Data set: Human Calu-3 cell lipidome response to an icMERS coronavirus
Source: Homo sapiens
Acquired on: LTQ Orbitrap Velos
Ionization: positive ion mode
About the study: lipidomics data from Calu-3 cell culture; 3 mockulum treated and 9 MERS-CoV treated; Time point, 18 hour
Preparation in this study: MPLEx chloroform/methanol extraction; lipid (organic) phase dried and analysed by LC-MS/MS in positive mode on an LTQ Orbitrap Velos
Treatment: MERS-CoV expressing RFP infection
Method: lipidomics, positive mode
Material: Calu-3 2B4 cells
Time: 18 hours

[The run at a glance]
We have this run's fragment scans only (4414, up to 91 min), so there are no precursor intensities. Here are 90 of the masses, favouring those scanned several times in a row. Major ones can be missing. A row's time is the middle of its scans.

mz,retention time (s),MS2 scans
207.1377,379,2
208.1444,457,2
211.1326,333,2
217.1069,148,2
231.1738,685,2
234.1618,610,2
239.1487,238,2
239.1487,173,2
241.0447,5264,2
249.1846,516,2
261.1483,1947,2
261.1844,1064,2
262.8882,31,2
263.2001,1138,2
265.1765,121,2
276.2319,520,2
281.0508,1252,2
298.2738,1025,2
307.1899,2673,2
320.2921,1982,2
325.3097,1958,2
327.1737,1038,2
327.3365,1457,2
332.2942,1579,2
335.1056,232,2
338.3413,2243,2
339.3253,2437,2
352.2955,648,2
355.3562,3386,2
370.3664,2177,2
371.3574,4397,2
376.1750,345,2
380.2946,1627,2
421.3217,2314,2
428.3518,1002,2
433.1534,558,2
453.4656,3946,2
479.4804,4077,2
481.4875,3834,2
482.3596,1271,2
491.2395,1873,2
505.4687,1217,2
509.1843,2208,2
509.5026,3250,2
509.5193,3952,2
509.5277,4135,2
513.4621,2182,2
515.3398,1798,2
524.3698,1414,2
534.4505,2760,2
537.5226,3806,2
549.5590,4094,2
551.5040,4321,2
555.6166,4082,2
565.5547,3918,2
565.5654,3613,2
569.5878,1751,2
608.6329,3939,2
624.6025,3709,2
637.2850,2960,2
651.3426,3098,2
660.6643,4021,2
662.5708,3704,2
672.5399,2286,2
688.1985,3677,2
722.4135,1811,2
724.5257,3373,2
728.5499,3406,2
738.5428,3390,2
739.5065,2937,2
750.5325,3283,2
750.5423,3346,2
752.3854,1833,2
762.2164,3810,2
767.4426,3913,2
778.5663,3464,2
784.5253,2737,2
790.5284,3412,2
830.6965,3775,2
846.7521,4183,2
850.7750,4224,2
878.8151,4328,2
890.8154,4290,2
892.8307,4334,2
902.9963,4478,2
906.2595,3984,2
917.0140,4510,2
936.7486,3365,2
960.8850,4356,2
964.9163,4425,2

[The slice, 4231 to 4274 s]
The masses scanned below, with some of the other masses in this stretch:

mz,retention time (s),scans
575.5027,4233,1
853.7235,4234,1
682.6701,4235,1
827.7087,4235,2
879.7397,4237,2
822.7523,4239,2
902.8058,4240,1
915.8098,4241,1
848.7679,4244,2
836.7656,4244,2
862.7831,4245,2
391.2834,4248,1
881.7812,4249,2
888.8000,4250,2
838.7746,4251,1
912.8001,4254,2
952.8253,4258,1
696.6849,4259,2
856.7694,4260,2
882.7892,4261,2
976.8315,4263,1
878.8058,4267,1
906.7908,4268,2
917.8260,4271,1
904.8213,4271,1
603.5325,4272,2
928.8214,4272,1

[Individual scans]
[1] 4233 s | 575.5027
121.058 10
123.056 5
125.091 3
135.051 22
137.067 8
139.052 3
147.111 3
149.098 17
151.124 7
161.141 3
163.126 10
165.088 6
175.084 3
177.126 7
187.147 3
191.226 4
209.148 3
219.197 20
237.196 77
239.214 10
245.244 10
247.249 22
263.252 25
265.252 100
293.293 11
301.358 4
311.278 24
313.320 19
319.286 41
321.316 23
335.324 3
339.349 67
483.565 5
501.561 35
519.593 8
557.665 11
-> Best ion formula, uncertain: C37H67O4+.

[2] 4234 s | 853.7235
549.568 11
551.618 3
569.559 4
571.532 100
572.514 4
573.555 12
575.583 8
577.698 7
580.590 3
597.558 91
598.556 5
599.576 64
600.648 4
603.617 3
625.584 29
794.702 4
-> Ion formula C53H98NaO6+; adduct and structure open. (p = 0.92) Likely class: Glycerolipids. This scan alone may not settle the call.

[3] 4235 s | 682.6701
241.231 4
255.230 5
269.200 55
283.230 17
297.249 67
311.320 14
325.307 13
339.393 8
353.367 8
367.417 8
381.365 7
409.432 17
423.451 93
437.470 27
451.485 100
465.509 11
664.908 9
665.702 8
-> Best ion formula, uncertain: C43H88NO4+.

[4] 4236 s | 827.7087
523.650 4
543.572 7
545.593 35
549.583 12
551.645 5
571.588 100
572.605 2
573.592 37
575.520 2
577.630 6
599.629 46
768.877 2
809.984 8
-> Ion formula C51H96NaO6+; adduct and structure open. This scan alone may not settle the call.

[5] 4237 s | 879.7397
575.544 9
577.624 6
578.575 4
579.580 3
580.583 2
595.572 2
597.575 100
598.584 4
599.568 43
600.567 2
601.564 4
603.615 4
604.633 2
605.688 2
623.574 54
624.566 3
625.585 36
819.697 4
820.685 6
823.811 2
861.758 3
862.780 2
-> Ion formula C55H100NaO6+; adduct and structure open. This scan alone may not settle the call.

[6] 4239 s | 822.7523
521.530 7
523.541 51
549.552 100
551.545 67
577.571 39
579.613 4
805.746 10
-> Best ion formula, uncertain: C51H100NO6+. This scan alone may not settle the call.

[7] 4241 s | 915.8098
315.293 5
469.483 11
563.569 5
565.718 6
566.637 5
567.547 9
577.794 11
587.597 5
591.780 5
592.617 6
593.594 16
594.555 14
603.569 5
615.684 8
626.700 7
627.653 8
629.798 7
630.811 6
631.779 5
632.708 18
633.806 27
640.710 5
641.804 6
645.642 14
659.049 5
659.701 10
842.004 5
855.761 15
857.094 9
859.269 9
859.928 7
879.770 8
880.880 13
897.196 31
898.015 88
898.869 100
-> Best ion formula, uncertain: C57H107N2O6+. This ion alone may not settle the call.

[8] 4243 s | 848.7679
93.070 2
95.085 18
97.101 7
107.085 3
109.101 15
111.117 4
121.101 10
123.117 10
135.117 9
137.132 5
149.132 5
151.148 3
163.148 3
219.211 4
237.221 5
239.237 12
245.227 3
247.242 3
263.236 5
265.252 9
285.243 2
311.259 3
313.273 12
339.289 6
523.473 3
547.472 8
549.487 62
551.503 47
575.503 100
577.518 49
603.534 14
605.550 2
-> [M+NH4]+ of TG 50:2, C53H98O6 (rule-based lipid annotation).
Peak formulas, by exact mass:
95.085 C7H11+
97.101 C7H13+
109.101 C8H13+
111.117 C8H15+
121.101 C9H13+
123.117 C9H15+
135.117 C10H15+
137.132 C10H17+
149.132 C11H17+
219.211 C16H27+
237.221 C16H29O+
239.237 C16H31O+
263.236 C18H31O+
265.252 C18H33O+
313.273 C19H37O3+
339.289 C21H39O3+
547.472 C35H63O4+
549.487 C35H65O4+
551.503 C35H67O4+
575.503 C37H67O4+
577.518 C37H69O4+
603.534 C39H71O4+

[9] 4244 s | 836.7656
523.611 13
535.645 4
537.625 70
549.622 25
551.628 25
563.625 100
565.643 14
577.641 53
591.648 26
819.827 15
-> Ion formula C52H102NO6+; adduct and structure open. This scan alone may not settle the call.

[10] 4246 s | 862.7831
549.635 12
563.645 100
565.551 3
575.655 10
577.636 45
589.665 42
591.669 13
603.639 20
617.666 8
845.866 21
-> Best ion formula, uncertain: C54H104NO6+. This scan alone may not settle the call.

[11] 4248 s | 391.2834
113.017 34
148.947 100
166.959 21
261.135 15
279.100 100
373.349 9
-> Best ion formula, uncertain: C24H39O4+. This scan alone may not settle the call. Much of the strong signal is not assigned to this ion.

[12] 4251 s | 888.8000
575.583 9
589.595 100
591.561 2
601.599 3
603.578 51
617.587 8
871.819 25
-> Best ion formula, uncertain: C56H106NO6+. This scan alone may not settle the call.

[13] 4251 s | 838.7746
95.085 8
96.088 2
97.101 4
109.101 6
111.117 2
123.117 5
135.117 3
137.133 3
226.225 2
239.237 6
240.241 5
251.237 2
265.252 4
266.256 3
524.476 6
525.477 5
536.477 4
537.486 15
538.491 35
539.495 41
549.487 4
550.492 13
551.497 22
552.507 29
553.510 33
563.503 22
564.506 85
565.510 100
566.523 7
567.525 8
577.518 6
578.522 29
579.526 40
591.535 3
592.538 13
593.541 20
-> Low-mass fragments fit 109.101 C8H13+, 95.085 C7H11+.

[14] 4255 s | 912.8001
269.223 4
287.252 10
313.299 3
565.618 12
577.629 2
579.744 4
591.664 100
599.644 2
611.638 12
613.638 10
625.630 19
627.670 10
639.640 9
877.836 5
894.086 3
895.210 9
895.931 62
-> Best ion formula, uncertain: C58H106NO6+.

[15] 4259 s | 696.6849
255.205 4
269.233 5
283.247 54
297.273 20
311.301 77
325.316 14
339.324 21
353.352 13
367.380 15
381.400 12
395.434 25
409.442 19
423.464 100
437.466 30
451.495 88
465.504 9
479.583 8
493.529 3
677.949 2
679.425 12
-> Best ion formula, uncertain: C44H90NO4+.

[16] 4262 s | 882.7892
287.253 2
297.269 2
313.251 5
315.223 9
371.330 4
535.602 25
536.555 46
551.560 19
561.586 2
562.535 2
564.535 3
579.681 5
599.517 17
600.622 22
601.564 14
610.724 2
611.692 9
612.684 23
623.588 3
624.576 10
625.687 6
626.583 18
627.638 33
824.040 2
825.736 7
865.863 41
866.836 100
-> Best ion formula, uncertain: C57H104NO5+. This scan alone may not settle the call.

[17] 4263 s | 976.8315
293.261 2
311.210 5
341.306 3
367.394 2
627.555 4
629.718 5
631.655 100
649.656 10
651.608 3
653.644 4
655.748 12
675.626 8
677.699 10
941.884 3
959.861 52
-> Best ion formula, uncertain: C63H110NO6+.

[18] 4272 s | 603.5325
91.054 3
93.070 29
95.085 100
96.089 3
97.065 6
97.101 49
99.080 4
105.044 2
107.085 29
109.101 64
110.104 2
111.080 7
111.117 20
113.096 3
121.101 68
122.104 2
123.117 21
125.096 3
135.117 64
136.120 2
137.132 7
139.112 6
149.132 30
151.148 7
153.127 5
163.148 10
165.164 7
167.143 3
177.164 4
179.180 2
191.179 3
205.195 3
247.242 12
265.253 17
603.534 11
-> Ion C39H71O4+, likely [M+H-H2O]+ of C39H72O5; structure open. (p = 0.96). Likely class: Glycerolipids.
Peak formulas, by exact mass:
93.070 C7H9+
95.085 C7H11+
97.065 C6H9O+
97.101 C7H13+
99.080 C6H11O+
107.085 C8H11+
109.101 C8H13+
111.080 C7H11O+
111.117 C8H15+
121.101 C9H13+
123.117 C9H15+
135.117 C10H15+
137.132 C10H17+
139.112 C9H15O+
149.132 C11H17+
151.148 C11H19+
153.127 C10H17O+
163.148 C12H19+
165.164 C12H21+
177.164 C13H21+
247.242 C18H31+
265.253 C18H33O+
603.534 precursor

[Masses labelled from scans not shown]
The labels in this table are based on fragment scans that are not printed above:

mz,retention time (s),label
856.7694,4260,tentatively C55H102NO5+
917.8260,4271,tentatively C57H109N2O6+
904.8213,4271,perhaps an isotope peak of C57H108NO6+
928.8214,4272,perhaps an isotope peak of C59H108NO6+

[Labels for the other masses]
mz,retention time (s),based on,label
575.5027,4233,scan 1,tentatively C37H67O4+
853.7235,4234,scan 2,probably C53H98NaO6+
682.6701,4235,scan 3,tentatively C43H88NO4+
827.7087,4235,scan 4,probably C51H96NaO6+
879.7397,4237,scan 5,probably C55H100NaO6+
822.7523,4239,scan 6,tentatively C51H100NO6+
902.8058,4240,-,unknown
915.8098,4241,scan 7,tentatively C57H107N2O6+
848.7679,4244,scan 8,"TG 50:2, C53H98O6 [M+NH4]+"
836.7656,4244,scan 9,probably C52H102NO6+
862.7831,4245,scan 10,tentatively C54H104NO6+
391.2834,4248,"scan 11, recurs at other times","tentatively C24H39O4+ (the spectrum may be mixed) (perhaps background, or a peak's tail)"
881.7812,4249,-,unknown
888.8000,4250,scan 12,tentatively C56H106NO6+
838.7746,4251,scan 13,unknown
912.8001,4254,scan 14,tentatively C58H106NO6+
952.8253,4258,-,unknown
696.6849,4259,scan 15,tentatively C44H90NO4+
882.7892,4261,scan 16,tentatively C57H104NO5+
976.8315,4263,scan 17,tentatively C63H110NO6+
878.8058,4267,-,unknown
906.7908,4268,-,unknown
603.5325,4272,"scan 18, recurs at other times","probably C39H72O5 [M+H-H2O]+ (perhaps background, or a peak's tail)"